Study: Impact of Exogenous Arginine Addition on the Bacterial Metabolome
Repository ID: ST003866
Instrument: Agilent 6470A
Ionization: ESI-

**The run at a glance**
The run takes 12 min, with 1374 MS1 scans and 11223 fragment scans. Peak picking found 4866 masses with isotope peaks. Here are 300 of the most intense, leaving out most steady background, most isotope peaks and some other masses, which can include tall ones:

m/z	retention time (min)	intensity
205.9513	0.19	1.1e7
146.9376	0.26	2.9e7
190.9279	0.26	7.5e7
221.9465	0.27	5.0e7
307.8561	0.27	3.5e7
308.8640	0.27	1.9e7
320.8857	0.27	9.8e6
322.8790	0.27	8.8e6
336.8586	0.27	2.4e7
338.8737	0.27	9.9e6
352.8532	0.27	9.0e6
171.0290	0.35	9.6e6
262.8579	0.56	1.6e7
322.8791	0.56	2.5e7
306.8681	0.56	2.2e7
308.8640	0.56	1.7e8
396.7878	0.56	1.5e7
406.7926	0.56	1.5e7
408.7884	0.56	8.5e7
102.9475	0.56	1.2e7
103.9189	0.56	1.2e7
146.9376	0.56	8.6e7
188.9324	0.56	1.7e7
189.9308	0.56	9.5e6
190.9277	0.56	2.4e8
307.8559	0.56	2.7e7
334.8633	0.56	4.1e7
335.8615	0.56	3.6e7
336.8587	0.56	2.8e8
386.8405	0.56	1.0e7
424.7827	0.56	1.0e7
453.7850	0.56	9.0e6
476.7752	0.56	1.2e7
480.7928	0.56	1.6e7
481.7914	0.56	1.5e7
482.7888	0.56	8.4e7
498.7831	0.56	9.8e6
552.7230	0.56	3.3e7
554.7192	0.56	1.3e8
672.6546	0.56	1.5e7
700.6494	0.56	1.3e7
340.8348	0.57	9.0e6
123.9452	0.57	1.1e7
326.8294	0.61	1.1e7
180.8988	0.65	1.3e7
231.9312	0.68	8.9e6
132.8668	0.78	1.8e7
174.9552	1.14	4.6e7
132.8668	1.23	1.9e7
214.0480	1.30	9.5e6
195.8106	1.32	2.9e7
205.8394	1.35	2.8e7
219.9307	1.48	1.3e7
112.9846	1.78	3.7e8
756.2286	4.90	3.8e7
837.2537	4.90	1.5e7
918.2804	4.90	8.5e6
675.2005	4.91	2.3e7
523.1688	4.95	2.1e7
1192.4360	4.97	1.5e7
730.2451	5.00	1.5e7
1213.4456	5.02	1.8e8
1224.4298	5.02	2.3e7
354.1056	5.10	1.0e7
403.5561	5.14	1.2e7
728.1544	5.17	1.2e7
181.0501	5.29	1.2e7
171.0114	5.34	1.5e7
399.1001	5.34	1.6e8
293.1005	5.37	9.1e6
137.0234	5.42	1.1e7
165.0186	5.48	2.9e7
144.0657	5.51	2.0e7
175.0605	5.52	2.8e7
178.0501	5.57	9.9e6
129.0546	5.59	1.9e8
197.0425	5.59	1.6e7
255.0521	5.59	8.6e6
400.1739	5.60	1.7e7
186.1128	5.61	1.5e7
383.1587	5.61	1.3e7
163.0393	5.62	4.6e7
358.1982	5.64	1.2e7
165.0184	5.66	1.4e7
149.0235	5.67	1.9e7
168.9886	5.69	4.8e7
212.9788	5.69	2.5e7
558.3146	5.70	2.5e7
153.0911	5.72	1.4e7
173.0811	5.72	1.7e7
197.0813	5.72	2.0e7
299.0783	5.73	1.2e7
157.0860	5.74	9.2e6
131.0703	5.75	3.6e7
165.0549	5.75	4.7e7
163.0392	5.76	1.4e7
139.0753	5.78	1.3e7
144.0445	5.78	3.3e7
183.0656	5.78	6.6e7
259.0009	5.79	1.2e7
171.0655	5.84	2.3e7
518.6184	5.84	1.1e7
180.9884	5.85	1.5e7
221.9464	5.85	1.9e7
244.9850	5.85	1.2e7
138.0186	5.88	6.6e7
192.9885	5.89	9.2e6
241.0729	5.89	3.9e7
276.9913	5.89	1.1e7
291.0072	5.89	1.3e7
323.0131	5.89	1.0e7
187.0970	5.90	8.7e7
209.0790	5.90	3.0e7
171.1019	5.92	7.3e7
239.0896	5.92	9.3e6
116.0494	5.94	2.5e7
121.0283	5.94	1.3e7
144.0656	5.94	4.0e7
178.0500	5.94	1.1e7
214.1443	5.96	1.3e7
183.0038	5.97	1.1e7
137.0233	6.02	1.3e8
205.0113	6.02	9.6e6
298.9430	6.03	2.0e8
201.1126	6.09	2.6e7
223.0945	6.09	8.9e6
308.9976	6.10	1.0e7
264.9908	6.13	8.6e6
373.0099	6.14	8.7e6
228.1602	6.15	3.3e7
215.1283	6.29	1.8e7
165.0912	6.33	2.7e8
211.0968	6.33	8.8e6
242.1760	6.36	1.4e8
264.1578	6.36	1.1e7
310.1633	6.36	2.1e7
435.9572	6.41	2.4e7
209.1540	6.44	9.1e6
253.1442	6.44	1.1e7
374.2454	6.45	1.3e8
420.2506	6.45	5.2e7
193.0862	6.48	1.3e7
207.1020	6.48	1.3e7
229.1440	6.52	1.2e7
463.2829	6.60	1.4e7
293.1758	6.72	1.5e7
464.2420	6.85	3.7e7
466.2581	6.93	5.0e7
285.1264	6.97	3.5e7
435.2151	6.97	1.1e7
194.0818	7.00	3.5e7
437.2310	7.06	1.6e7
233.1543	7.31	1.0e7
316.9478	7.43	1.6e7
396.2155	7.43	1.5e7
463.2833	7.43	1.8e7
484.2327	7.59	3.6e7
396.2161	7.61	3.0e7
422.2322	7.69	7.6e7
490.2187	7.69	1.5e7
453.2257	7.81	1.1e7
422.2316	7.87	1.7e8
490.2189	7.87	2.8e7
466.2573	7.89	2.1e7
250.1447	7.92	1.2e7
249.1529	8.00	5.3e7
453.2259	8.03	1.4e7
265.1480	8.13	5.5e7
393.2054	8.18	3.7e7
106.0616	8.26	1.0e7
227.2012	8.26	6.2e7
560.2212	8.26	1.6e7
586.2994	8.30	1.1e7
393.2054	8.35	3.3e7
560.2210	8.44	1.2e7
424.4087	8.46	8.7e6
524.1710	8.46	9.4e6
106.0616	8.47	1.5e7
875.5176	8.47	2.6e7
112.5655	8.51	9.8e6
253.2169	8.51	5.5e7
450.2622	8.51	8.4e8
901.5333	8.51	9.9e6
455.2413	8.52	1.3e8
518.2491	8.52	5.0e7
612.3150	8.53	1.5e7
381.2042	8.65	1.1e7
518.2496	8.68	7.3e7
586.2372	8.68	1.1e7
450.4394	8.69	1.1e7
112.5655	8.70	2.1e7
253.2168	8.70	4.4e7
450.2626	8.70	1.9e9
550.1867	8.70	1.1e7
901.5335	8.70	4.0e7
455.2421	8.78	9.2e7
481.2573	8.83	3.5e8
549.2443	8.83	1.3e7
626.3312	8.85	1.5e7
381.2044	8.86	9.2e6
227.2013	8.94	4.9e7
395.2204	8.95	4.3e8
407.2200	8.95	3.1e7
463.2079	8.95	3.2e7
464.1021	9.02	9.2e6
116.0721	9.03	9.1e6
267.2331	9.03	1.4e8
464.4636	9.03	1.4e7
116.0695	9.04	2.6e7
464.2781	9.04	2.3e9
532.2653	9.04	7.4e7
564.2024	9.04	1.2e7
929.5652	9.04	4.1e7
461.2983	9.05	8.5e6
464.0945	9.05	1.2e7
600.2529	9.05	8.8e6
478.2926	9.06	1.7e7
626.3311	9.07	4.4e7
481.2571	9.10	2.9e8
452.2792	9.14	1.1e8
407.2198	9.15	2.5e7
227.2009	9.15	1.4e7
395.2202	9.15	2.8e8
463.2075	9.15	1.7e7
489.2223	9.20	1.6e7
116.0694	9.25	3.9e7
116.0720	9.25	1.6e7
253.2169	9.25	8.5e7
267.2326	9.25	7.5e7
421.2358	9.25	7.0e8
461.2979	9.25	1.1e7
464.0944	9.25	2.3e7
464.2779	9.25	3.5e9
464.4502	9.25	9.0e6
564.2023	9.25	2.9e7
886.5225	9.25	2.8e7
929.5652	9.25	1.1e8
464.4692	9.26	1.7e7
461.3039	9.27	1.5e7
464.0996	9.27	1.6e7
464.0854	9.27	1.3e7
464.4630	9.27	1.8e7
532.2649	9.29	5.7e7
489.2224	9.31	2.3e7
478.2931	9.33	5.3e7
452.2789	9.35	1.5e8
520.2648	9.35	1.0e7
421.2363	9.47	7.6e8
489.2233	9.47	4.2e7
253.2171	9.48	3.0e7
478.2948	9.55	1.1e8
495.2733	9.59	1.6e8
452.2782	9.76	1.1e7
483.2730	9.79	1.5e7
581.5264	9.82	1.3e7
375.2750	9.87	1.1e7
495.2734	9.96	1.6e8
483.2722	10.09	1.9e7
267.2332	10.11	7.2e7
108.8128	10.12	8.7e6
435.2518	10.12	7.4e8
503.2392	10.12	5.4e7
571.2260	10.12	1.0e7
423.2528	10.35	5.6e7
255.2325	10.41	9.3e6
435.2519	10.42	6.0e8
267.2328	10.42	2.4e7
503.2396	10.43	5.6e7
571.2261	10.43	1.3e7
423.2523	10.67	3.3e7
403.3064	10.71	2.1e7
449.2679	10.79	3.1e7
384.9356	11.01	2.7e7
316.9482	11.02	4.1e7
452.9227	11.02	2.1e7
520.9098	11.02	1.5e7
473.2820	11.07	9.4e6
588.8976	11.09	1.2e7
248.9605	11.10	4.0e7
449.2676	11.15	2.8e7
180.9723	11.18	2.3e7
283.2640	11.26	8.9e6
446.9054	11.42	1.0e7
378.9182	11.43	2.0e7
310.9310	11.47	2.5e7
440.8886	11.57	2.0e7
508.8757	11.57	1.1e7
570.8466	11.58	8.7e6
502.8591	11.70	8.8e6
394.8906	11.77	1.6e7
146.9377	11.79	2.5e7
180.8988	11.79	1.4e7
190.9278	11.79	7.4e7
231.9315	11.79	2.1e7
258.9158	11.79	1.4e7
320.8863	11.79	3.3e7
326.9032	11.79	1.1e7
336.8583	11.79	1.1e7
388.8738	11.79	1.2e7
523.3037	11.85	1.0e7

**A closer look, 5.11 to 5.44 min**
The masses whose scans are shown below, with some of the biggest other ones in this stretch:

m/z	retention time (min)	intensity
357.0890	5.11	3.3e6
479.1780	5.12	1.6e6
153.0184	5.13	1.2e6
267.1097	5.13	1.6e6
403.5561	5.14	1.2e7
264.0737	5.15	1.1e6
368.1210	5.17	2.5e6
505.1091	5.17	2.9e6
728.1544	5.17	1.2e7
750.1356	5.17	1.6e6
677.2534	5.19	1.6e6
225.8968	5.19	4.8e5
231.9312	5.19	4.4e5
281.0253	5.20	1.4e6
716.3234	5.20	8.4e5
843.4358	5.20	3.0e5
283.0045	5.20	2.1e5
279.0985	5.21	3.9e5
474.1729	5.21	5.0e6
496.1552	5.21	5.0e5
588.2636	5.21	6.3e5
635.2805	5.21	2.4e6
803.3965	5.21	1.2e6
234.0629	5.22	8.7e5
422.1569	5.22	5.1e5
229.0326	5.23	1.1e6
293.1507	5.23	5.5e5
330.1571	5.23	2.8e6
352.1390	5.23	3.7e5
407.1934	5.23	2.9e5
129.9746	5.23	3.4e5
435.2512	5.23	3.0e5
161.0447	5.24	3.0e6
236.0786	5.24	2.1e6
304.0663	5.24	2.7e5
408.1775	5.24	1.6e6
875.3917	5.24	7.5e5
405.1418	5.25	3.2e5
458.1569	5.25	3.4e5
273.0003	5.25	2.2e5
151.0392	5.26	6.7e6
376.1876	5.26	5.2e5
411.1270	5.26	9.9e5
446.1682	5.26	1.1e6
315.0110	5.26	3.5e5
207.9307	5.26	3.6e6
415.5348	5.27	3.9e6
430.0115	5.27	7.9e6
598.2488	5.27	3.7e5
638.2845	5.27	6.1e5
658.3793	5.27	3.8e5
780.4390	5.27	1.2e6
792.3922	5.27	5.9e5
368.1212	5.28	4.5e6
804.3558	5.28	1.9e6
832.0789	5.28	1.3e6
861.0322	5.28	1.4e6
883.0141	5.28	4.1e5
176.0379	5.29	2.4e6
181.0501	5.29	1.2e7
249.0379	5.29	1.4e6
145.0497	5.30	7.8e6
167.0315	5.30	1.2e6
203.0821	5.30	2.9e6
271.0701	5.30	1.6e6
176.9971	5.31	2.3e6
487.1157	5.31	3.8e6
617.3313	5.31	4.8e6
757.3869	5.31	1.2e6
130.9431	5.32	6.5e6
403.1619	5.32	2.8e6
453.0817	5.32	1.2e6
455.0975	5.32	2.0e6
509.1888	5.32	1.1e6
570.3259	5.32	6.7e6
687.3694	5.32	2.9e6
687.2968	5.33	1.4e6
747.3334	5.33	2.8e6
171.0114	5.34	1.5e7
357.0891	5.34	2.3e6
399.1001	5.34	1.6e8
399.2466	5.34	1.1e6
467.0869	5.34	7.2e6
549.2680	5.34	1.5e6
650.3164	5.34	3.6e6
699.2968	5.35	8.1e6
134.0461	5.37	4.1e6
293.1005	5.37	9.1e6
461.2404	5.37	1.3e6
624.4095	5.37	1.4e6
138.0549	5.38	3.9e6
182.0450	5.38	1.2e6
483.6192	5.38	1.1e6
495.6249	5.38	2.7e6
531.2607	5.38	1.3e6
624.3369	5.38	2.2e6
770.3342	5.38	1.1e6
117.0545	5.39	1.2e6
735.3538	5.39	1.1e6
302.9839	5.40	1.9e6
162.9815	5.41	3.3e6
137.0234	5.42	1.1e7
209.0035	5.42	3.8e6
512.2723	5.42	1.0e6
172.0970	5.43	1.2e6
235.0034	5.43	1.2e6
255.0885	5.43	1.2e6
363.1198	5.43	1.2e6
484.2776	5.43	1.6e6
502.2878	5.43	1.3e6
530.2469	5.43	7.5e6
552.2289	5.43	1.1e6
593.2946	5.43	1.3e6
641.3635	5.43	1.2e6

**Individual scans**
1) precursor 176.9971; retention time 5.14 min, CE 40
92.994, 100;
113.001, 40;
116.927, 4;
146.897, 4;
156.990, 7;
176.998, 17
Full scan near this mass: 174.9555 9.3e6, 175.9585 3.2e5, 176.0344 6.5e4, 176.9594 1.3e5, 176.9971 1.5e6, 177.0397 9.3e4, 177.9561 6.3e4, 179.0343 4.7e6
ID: The ion is C4H2F5O2-. (p = 0.99).
Peak formulas, by exact mass:
  m/z 176.998 C4H2F5O2- (precursor)
  m/z 156.990 C4HF4O2- loss of HF
  m/z 113.001 C3HF4- loss of CHFO2
  m/z 92.994 C3F3- loss of CH2F2O2

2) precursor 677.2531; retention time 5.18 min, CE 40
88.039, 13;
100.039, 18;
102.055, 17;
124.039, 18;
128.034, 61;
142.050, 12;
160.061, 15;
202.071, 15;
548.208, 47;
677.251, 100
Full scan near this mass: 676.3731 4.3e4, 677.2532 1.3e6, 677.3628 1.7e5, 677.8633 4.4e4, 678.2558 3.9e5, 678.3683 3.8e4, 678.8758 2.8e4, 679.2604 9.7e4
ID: Tentative composition C27H41N4O16-. (p = 0.88).
Peak formulas, by exact mass:
  m/z 677.251 C27H41N4O16- (precursor)
  m/z 548.208 C22H34N3O13-
  m/z 202.071 C8H12NO5-
  m/z 160.061 C6H10NO4-
  m/z 142.050 C6H8NO3-
  m/z 128.034 C5H6NO3-
  m/z 124.039 C6H6NO2-
  m/z 102.055 C4H8NO2-
  m/z 100.039 C4H6NO2-
  m/z 88.039 C3H6NO2-

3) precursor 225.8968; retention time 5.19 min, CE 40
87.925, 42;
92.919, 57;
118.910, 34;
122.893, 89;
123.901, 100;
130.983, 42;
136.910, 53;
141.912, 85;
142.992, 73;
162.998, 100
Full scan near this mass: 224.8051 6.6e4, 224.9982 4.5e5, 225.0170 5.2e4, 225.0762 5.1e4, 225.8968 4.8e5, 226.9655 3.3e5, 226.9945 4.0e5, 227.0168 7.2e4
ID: Reads as inorganic or metal-containing ion. (p = 0.80)

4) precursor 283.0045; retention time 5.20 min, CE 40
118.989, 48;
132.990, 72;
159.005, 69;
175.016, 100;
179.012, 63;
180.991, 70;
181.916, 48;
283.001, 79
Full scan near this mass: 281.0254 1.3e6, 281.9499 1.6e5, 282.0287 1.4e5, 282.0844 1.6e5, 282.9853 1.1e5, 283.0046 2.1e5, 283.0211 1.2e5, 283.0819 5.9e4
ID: The ion is C7H5F6O5-. This ion alone may not settle the call. (p = 0.95).
Peak formulas, by exact mass:
  m/z 283.001 C7H5F6O5- (precursor)
  m/z 179.012 C4H4F5O2-
  m/z 175.016 C5H4F5O-
  m/z 159.005 C4H3F4O2-
  m/z 132.990 C5F3O-

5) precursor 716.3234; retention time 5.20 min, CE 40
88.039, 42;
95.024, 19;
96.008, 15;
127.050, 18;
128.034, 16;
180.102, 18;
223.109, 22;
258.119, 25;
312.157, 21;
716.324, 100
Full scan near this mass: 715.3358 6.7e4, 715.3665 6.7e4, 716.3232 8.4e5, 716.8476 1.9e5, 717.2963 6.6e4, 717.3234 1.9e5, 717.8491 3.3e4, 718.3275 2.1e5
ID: Formula: undetermined. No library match.

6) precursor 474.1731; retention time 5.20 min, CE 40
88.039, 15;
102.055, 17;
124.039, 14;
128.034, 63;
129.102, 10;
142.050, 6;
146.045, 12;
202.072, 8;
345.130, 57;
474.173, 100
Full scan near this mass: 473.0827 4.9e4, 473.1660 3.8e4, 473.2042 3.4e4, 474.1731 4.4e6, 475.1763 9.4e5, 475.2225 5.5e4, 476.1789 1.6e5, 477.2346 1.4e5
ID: Tentative composition C19H28N3O11-. (p = 0.79).
Peak formulas, by exact mass:
  m/z 474.173 C19H28N3O11- (precursor)
  m/z 345.130 C14H21N2O8-
  m/z 202.072 C8H12NO5-
  m/z 146.045 C5H8NO4-
  m/z 142.050 C6H8NO3-
  m/z 129.102 C6H13N2O-
  m/z 128.034 C5H6NO3-
  m/z 124.039 C6H6NO2-
  m/z 102.055 C4H8NO2-
  m/z 88.039 C3H6NO2-

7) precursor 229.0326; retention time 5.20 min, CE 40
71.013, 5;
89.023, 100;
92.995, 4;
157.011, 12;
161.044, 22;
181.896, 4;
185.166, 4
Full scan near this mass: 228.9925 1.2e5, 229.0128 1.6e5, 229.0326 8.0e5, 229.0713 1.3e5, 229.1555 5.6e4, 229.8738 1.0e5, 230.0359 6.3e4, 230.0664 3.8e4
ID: C7H10NaO7-; most likely C6H10O5 as [M-H+HCOONa]-. No structure assigned. This ion alone may not settle the call. (p = 0.78).
Peak formulas, by exact mass:
  m/z 161.044 C6H9O5- loss of CHNaO2
  m/z 157.011 C4H6NaO5- loss of C3H4O2
  m/z 92.995 C3H2NaO2-
  m/z 89.023 C3H5O3-

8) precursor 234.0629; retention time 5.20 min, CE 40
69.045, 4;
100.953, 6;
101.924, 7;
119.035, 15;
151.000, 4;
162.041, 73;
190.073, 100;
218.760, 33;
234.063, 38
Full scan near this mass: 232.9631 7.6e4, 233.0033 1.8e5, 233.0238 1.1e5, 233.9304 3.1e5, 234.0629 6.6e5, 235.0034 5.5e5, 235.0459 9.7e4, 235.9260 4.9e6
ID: C9H8N5O3-; most likely C9H9N5O3 as [M-H]-. No structure assigned. (p = 0.98).
Peak formulas, by exact mass:
  m/z 234.063 C9H8N5O3- (precursor)
  m/z 190.073 C8H8N5O- loss of CO2
  m/z 162.041 C6H4N5O- loss of C3H4O2
  m/z 119.035 C5H3N4-
  m/z 69.045 C3H5N2-

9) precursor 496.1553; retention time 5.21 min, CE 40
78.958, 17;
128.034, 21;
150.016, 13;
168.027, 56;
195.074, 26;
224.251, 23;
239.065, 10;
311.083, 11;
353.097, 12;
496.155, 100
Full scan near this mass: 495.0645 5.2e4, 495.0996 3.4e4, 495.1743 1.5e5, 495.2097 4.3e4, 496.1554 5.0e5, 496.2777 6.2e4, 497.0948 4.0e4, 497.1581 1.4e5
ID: Likely (anNAM)-Ae, CC(=O)NC1C2OCC(O2)C(O)C1OC(C)C(=O)NC(C)C(=O)NC(CCC(=O)O)C(=O)O or a close isomer (C19H29N3O11, [M+Na-2H]-). This ion alone may not settle the call. (p = 0.73).
Peak formulas, by exact mass:
  m/z 496.155 C19H27N3NaO11- (precursor)
  m/z 128.034 C5H6NO3-

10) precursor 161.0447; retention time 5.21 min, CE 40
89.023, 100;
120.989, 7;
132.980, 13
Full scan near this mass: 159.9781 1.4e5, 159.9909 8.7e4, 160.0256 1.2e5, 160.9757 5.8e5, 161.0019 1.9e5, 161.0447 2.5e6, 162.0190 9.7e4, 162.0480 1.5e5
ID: Elutes with scan 7, and together they fit one molecule, C6H10O5, as [M-H+HCOONa]- there and [M-H]- here. That would make the ion C6H9O5-.
Peak formulas, by exact mass:
  m/z 89.023 C3H5O3- loss of C3H4O2

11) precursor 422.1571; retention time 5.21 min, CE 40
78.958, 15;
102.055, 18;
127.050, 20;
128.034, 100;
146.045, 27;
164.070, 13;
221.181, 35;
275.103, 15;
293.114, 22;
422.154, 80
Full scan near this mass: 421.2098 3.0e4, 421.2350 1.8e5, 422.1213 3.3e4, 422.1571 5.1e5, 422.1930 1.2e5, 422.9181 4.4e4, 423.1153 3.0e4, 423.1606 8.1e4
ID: Neutral losses: C5H7NO3 to 293.114. Formula: undetermined. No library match.

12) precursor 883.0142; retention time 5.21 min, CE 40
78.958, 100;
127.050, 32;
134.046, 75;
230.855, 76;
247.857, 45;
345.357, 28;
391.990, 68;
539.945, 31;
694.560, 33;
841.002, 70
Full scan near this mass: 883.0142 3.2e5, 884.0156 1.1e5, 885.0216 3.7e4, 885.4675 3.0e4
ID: Neutral losses: C2H2O to 841.002. Formula: undetermined. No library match.

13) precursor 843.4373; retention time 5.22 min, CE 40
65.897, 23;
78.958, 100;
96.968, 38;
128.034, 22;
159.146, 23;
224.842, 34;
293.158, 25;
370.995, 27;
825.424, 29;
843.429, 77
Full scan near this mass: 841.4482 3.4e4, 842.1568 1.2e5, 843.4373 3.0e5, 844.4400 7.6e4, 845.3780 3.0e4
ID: Neutral losses: H2O to 825.424. Formula: undetermined. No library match.

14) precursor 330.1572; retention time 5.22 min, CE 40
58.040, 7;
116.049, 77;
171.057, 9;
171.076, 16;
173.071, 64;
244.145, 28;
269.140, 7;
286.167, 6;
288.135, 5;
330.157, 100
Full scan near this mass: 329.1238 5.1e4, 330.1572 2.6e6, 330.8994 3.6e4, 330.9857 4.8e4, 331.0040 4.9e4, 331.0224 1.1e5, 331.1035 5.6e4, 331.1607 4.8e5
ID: Formula: undetermined. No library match.

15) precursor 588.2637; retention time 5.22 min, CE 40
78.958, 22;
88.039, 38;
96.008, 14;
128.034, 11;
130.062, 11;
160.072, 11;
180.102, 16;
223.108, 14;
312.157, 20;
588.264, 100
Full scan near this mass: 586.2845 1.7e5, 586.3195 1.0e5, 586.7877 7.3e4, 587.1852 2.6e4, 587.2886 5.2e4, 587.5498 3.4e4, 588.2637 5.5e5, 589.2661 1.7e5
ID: Formula: undetermined. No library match.

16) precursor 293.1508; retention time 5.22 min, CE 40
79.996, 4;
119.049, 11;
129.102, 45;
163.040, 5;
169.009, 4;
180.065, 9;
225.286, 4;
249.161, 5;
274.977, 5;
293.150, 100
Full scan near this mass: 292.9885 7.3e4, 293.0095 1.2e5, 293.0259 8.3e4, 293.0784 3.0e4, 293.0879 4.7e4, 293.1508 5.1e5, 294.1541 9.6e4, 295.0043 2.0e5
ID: C15H21N2O4-; most likely C15H22N2O4 as [M-H]-. No structure assigned. (p = 0.97).
Peak formulas, by exact mass:
  m/z 293.150 C15H21N2O4- (precursor)
  m/z 249.161 C14H21N2O2- loss of CO2
  m/z 180.065 C9H10NO3-
  m/z 163.040 C9H7O3-
  m/z 129.102 C6H13N2O-
  m/z 119.049 C8H7O-

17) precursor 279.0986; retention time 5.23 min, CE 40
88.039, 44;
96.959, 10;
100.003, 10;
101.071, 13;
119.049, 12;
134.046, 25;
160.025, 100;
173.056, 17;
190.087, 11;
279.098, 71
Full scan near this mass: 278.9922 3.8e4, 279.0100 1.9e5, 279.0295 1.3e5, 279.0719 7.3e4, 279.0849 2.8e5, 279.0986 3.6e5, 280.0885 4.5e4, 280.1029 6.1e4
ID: Tentatively CC(NC(=O)C(Cc1ccc(O)cc1)NC=O)C(=O)O or a related isomer (C13H16N2O5, [M-H]-). (p = 0.55) The spectrum may be mixed.
Peak formulas, by exact mass:
  m/z 279.098 C13H15N2O5- (precursor)
  m/z 190.087 C11H12NO2- loss of C2H3NO3
  m/z 173.056 C6H9N2O4-
  m/z 160.025 C5H6NO5-
  m/z 134.046 C4H8NO4-
  m/z 119.049 C8H7O-
  m/z 101.071 C4H9N2O-
  m/z 100.003 C3H2NO3-
  m/z 88.039 C3H6NO2-

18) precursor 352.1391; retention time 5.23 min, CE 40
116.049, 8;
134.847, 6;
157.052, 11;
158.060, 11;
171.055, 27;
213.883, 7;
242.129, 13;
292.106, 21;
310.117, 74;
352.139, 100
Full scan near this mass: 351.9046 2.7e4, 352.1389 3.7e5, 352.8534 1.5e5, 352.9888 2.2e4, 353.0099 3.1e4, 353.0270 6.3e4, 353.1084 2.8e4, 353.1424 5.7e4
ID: Formula: undetermined. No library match.

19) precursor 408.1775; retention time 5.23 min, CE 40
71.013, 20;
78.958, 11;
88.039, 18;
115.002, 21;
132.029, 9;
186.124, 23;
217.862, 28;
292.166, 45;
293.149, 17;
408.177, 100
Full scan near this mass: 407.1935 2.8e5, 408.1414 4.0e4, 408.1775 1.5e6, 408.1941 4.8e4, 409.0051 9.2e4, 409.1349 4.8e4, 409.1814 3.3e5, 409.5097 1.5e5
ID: Tentatively Tyr-Leu-Asp, CC(C)CC(NC(=O)C(N)Cc1ccc(O)cc1)C(=O)NC(CC(=O)O)C(=O)O or a related isomer (C19H27N3O7, [M-H]-). (p = 0.51).
Peak formulas, by exact mass:
  m/z 408.177 C19H26N3O7- (precursor)
  m/z 293.149 C15H21N2O4-
  m/z 292.166 C15H22N3O3-
  m/z 186.124 C8H16N3O2-
  m/z 132.029 C4H6NO4-
  m/z 115.002 C4H3O4-
  m/z 88.039 C3H6NO2-
  m/z 71.013 C3H3O2-

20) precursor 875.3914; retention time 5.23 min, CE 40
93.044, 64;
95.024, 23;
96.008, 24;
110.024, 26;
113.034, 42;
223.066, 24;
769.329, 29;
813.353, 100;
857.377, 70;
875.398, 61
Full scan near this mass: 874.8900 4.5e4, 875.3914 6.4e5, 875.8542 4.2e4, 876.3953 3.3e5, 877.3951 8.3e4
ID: Tentative composition C43H55N8O12-. (p = 0.54).
Peak formulas, by exact mass:
  m/z 875.398 C43H55N8O12- (precursor)
  m/z 857.377 C43H53N8O11- loss of H2O
  m/z 813.353 C41H49N8O10- loss of C2H6O2
  m/z 113.034 C4H5N2O2-
  m/z 110.024 C5H4NO2-
  m/z 96.008 C4H2NO2-
  m/z 95.024 C4H3N2O-
  m/z 93.044 C5H5N2-

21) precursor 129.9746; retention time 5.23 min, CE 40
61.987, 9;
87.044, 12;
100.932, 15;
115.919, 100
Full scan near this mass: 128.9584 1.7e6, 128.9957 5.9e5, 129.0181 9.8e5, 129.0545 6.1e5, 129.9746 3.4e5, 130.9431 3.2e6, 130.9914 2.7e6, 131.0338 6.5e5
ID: Reads as inorganic or metal-containing ion. (p = 0.80) The spectrum may be mixed.

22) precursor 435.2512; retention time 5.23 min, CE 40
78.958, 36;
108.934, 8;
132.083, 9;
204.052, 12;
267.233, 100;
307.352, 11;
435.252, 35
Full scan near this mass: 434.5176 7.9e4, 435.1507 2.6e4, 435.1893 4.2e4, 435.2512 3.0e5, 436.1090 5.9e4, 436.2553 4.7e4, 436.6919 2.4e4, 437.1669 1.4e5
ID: C21H40O7P-; most likely C21H41O7P as [M-H]-. No structure assigned. (p = 0.70).
Chance of each structure for C21H41O7P [M-H]-:
  CCCCCCCC=CCCCCCCCC(=O)OCC(O)COP(=O)(O)OC (in silico) (0.14)
  not listed (0.86)
Peak formulas, by exact mass:
  m/z 435.252 C21H40O7P- (precursor)
  m/z 267.233 C17H31O2-
  m/z 78.958 O3P-

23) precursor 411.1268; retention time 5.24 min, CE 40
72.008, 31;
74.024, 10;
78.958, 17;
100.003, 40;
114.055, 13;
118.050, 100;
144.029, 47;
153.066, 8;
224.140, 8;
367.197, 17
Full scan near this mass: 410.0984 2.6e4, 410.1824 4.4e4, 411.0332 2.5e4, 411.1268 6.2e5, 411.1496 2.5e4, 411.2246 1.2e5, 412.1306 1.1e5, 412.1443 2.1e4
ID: [M-H]- of C15H20N6O8, probably N6-Threonylcarbamoyladenosine, CC(O)C(NC(=O)Nc1ncnc2c1ncn2C1OC(CO)C(O)C1O)C(=O)O. (p = 0.83).
Chance of each structure for C15H20N6O8 [M-H]-:
  N6-Threonylcarbamoyladenosine, CC(O)C(NC(=O)Nc1ncnc2c1ncn2C1OC(CO)C(O)C1O)C(=O)O (0.83)
  not listed (0.17)
Peak formulas, by exact mass:
  m/z 153.066 C7H9N2O2-
  m/z 118.050 C4H8NO3- (*NC(C(=O)O)C(C)O)
  m/z 114.055 C5H8NO2-
  m/z 100.003 C3H2NO3-
  m/z 74.024 C2H4NO2- glycinate
  m/z 72.008 C2H2NO2-

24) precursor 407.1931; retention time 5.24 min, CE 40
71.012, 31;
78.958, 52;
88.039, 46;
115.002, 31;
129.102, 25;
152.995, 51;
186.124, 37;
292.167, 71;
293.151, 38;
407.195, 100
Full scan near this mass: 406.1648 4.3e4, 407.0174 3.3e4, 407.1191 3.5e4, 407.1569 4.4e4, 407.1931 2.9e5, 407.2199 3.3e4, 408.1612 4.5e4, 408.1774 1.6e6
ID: Formula: undetermined. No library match.

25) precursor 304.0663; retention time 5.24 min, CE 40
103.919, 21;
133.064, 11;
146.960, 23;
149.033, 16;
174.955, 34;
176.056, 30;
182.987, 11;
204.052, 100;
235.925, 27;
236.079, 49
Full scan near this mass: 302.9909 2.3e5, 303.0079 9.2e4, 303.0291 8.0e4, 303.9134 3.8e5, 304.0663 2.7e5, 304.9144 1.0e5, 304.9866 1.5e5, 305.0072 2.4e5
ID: The ion is C10H11N5NaO5-. (p = 0.98). Likely class: Purine nucleosides. This ion alone may not settle the call.
Peak formulas, by exact mass:
  m/z 236.079 C9H10N5O3- loss of CHNaO2
  m/z 204.052 C8H6N5O2-

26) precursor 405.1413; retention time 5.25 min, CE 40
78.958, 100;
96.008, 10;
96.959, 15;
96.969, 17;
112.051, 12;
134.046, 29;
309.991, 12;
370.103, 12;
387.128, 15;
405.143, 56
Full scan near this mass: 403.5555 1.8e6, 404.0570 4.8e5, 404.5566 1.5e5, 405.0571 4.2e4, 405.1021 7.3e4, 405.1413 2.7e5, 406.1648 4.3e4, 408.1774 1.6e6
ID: Neutral losses: H2O to 387.128, H2O + NH3 to 370.103. Formula: undetermined. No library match.

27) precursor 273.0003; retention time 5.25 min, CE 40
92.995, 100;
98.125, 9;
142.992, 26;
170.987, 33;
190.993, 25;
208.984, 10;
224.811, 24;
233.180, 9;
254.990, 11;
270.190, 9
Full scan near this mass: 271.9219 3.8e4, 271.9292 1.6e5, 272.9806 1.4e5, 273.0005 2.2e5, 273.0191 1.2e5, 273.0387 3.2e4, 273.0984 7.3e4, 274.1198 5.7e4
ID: Tentative composition C6H4F7O4-. This ion alone may not settle the call. (p = 0.86) The spectrum may be mixed.
Peak formulas, by exact mass:
  m/z 254.990 C6H2F7O3- loss of H2O
  m/z 208.984 C5F7O- loss of CH2O2 + H2O
  m/z 190.993 C5HF6O- loss of CH3FO3
  m/z 92.995 C3F3-

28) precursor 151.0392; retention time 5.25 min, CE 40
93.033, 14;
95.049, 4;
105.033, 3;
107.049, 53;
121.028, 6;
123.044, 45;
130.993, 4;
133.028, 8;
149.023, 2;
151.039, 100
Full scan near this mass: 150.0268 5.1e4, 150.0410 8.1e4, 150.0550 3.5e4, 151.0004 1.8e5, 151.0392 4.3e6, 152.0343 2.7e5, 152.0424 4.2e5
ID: The ion is C8H7O3-. (p = 1.00).
Peak formulas, by exact mass:
  m/z 151.039 C8H7O3- (precursor)
  m/z 133.028 C8H5O2- loss of H2O
  m/z 123.044 C7H7O2- loss of CO
  m/z 121.028 C7H5O2- loss of CH2O
  m/z 107.049 C7H7O- loss of CO2
  m/z 105.033 C7H5O- loss of CH2O2
  m/z 95.049 C6H7O- loss of C2O2
  m/z 93.033 C6H5O- loss of C2H2O2

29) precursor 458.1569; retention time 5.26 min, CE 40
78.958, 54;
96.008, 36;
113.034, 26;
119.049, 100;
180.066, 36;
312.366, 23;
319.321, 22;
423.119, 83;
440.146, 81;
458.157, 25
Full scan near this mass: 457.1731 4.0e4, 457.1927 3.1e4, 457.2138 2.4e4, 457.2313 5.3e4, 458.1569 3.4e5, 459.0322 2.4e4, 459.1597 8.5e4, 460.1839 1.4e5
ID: Neutral losses: H2O to 440.146, H2O + NH3 to 423.119. Formula: undetermined. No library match.

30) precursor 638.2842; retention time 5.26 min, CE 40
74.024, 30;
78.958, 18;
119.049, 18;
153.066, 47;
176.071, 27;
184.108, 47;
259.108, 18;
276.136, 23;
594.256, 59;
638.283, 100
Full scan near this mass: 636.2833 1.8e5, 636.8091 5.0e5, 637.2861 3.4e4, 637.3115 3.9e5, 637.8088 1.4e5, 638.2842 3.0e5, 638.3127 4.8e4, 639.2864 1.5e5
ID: Formula: undetermined. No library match.

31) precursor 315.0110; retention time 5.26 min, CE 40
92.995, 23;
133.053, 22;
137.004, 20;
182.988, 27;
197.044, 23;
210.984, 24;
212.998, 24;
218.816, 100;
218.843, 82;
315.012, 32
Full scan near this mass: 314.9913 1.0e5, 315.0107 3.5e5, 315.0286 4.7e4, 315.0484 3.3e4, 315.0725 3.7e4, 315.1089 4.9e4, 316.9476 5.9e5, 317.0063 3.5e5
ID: Tentative composition C8H6F7O5-. This ion alone may not settle the call. Much of the strong signal is not assigned to this ion.

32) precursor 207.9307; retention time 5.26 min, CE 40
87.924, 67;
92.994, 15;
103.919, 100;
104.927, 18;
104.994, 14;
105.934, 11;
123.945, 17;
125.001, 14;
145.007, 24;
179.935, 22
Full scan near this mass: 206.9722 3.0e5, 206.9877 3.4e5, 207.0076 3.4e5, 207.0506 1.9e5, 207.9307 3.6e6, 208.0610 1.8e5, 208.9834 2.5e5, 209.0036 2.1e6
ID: Reads as inorganic or metal-containing ion. (p = 0.80)

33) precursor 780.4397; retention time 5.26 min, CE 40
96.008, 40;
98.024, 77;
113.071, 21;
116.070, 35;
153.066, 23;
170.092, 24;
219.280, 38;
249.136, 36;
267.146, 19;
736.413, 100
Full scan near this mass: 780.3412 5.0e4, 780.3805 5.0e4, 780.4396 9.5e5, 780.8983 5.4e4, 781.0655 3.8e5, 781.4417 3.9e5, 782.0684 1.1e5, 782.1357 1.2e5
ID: Formula: undetermined. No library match.

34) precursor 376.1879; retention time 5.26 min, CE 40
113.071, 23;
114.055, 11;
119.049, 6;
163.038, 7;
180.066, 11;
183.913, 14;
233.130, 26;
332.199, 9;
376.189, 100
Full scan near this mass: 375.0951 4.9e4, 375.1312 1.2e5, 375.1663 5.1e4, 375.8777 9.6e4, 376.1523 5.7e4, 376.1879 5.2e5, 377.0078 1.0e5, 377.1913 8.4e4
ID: Tentatively Val-Pro-Tyr, CC(C)C(N)C(=O)N1CCCC1C(=O)NC(Cc1ccc(O)cc1)C(=O)O or a related isomer (C19H27N3O5, [M-H]-). (p = 0.57).
Peak formulas, by exact mass:
  m/z 376.189 C19H26N3O5- (precursor)
  m/z 332.199 C18H26N3O3- loss of CO2
  m/z 180.066 C9H10NO3-
  m/z 163.038 C9H7O3-
  m/z 119.049 C8H7O-
  m/z 114.055 C5H8NO2-
  m/z 113.071 C5H9N2O-

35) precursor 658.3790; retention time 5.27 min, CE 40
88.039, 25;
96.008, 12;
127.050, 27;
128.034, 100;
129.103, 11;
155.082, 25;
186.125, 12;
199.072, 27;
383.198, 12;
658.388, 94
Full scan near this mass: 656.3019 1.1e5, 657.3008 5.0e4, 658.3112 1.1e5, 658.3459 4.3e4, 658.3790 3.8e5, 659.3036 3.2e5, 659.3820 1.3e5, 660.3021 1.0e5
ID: Formula: undetermined. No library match.

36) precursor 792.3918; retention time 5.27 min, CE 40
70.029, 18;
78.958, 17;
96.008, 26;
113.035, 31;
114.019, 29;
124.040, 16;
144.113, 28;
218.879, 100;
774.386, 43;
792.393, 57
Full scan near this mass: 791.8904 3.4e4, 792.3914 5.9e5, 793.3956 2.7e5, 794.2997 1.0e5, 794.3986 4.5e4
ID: Formula: undetermined. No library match.

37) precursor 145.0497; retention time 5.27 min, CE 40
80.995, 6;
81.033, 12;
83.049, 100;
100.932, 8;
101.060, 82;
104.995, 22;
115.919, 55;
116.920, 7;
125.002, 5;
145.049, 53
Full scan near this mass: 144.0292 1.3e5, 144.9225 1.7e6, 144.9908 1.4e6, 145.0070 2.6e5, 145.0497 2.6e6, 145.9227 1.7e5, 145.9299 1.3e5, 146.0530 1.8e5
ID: The ion is C6H9O4-. This scan alone may not settle the call. (p = 0.97) The spectrum may be mixed.
Peak formulas, by exact mass:
  m/z 145.049 C6H9O4- (precursor)
  m/z 101.060 C5H9O2- loss of CO2
  m/z 83.049 C5H7O- loss of CH2O3
  m/z 81.033 C5H5O- loss of CH2O2 + H2O

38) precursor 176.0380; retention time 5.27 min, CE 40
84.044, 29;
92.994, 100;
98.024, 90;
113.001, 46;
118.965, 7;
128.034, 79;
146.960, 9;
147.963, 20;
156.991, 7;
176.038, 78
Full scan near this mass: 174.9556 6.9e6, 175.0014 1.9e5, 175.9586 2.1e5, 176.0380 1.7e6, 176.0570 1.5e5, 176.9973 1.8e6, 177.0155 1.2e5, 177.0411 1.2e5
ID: Tentative composition C6H10NO3S-. This spectrum alone may not be enough to confirm it. (p = 0.54).
Chance of each structure for C6H11NO3S [M-H]-:
  N-formyl-l-methionine, CSCCC(NC=O)C(=O)O (0.33)
  not listed (0.67)
Peak formulas, by exact mass:
  m/z 176.038 C6H10NO3S- (precursor)
  m/z 128.034 C5H6NO3- loss of CH4S
  m/z 98.024 C4H4NO2- loss of C2H6OS
  m/z 84.044 C4H6NO- loss of C2H4O2S

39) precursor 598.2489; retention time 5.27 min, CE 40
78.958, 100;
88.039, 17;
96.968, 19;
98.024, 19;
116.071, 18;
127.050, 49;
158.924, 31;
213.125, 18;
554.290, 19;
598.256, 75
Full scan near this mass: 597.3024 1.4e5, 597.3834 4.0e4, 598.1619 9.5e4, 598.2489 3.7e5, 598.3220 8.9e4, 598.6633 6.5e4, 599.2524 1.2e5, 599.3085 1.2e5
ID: Formula: undetermined. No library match.

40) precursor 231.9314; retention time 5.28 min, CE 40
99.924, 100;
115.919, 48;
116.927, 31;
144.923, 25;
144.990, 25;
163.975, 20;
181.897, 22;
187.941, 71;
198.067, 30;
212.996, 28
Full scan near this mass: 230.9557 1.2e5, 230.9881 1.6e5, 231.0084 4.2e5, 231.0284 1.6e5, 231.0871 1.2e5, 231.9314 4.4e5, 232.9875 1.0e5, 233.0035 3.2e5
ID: Reads as inorganic or metal-containing ion. (p = 0.80)

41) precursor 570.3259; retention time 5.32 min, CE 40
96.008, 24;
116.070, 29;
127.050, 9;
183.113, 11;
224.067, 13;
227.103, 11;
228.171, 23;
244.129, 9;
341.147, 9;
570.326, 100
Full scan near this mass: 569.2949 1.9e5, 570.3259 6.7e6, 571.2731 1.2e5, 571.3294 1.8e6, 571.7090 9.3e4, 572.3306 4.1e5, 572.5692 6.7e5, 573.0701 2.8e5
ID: The ion is C25H44N7O8-. (p = 0.99).
Peak formulas, by exact mass:
  m/z 570.326 C25H44N7O8- (precursor)
  m/z 341.147 C14H21N4O6-
  m/z 228.171 C11H22N3O2-
  m/z 183.113 C9H15N2O2-
  m/z 127.050 C5H7N2O2-
  m/z 116.070 C5H10NO2-
  m/z 96.008 C4H2NO2-

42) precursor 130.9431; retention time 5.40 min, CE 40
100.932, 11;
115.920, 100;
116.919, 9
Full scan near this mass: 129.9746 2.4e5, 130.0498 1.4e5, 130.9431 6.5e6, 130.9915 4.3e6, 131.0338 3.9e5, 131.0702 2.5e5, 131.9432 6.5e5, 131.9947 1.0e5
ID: Reads as inorganic or metal-containing ion. (p = 0.80)

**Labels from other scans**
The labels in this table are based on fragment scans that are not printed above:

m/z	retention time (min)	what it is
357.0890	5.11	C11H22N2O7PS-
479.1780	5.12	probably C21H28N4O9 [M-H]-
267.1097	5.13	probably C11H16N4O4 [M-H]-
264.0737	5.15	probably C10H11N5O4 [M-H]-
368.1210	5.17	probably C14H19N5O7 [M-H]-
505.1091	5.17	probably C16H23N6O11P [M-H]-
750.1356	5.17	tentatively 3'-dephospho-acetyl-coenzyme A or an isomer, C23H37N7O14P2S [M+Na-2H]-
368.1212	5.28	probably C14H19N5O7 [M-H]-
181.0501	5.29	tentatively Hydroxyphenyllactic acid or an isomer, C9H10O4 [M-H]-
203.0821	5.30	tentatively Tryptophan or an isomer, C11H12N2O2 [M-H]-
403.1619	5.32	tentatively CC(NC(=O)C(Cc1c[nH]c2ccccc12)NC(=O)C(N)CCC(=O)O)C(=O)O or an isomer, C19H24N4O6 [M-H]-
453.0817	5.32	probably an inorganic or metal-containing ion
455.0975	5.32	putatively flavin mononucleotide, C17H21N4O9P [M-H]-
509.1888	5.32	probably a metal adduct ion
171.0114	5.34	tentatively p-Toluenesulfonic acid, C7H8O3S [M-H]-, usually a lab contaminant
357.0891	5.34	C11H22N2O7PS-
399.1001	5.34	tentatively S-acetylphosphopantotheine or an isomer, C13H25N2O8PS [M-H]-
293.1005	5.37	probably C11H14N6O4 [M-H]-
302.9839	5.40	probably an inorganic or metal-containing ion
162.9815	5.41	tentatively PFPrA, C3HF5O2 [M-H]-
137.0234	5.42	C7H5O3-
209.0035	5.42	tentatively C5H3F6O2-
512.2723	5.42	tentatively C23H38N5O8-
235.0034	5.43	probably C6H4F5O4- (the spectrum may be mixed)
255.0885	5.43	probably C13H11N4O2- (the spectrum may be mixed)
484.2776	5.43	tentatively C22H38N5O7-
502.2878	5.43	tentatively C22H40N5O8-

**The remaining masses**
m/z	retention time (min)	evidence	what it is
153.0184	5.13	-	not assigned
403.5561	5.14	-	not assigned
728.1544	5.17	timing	probably [M-H]- of the molecule that gives 750.1356 (tentatively 3'-dephospho-acetyl-coenzyme A or an isomer)
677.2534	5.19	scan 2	tentatively C27H41N4O16-
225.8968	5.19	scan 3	probably an inorganic or metal-containing ion
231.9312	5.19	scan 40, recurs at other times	probably an inorganic or metal-containing ion (perhaps background, or a peak's tail)
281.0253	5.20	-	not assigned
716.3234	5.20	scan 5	not assigned
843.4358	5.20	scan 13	not assigned
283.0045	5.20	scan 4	probably C7H5F6O5-
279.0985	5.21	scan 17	tentatively CC(NC(=O)C(Cc1ccc(O)cc1)NC=O)C(=O)O or an isomer, C13H16N2O5 [M-H]- (the spectrum may be mixed)
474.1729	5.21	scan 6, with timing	probably [M-H]- of the molecule that gives 496.1552 (likely (anNAM)-Ae or an isomer)
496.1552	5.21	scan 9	likely (anNAM)-Ae or an isomer, C19H29N3O11 [M+Na-2H]-
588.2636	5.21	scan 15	not assigned
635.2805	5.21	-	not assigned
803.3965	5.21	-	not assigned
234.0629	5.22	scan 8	probably C9H9N5O3 [M-H]-
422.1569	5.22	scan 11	not assigned
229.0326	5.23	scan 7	probably C6H10O5 [M-H+HCOONa]-
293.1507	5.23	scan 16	probably C15H22N2O4 [M-H]-
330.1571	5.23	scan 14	not assigned
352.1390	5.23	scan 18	not assigned
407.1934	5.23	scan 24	not assigned
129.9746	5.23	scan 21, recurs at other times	probably an inorganic or metal-containing ion (perhaps background, or a peak's tail)
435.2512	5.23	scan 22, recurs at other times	probably C21H41O7P [M-H]- (perhaps background, or a peak's tail)
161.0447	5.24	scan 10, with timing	probably [M-H]- of the molecule that gives 229.0326 (C6H10O5)
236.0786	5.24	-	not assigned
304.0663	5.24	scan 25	probably C10H11N5NaO5-
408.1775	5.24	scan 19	tentatively Tyr-Leu-Asp or an isomer, C19H27N3O7 [M-H]-
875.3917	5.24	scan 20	tentatively C43H55N8O12-
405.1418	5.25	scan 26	not assigned
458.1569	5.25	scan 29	not assigned
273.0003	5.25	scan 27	tentatively C6H4F7O4- (the spectrum may be mixed)
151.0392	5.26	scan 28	C8H7O3-
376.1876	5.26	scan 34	tentatively Val-Pro-Tyr or an isomer, C19H27N3O5 [M-H]-
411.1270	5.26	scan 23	likely N6-Threonylcarbamoyladenosine, C15H20N6O8 [M-H]-
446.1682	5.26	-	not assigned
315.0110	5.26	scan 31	tentatively C8H6F7O5- (the spectrum may be mixed)
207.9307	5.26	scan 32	probably an inorganic or metal-containing ion
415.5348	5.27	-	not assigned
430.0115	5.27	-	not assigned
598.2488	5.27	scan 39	not assigned
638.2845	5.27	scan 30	not assigned
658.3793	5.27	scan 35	not assigned
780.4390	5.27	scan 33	not assigned
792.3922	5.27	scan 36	not assigned
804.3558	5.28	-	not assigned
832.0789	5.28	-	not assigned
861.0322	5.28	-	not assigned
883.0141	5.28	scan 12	not assigned
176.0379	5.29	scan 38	tentatively C6H10NO3S-
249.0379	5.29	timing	probably [M-H+HCOONa]- of the molecule that gives 181.0501 (tentatively Hydroxyphenyllactic acid or an isomer)
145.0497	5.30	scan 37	probably C6H9O4- (the spectrum may be mixed)
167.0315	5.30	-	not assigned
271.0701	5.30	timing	probably [M-H+HCOONa]- of the molecule that gives 203.0821 (tentatively Tryptophan or an isomer)
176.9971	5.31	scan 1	C4H2F5O2-
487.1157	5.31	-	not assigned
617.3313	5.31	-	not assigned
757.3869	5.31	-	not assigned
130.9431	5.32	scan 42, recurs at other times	probably an inorganic or metal-containing ion (perhaps background, or a peak's tail)
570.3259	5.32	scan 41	C25H44N7O8-
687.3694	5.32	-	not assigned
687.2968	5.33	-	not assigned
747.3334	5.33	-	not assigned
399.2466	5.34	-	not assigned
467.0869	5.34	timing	probably [M-H+HCOONa]- of the molecule that gives 399.1001 (tentatively S-acetylphosphopantotheine or an isomer)
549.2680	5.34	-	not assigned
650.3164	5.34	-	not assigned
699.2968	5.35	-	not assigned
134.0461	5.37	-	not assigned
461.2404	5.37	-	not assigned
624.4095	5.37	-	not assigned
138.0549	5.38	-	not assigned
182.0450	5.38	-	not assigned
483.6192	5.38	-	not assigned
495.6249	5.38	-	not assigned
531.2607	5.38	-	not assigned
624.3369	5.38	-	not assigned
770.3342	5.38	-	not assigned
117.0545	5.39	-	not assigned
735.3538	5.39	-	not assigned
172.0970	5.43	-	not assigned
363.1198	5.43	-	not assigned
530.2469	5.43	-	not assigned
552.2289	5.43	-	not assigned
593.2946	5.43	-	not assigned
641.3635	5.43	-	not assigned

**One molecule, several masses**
- At 5.17 min, 2 masses probably come from one molecule, tentatively 3'-dephospho-acetyl-coenzyme A or an isomer (C23H37N7O14P2S): 750.1356 [M+Na-2H]- and 728.1544 [M-H]-.
- At 5.21 min, 2 masses probably come from one molecule, likely (anNAM)-Ae or an isomer (C19H29N3O11): 496.1552 [M+Na-2H]- and 474.1729 [M-H]-.
- At 5.23 min, 2 masses probably come from one molecule, C6H10O5: 229.0326 [M-H+HCOONa]- and 161.0447 [M-H]-.
- At 5.29 min, 2 masses probably come from one molecule, tentatively Hydroxyphenyllactic acid or an isomer (C9H10O4): 181.0501 [M-H]- and 249.0379 [M-H+HCOONa]-.
- At 5.30 min, 2 masses probably come from one molecule, tentatively Tryptophan or an isomer (C11H12N2O2): 203.0821 [M-H]- and 271.0701 [M-H+HCOONa]-.
- At 5.34 min, 2 masses probably come from one molecule, tentatively S-acetylphosphopantotheine or an isomer (C13H25N2O8PS): 399.1001 [M-H]- and 467.0869 [M-H+HCOONa]-.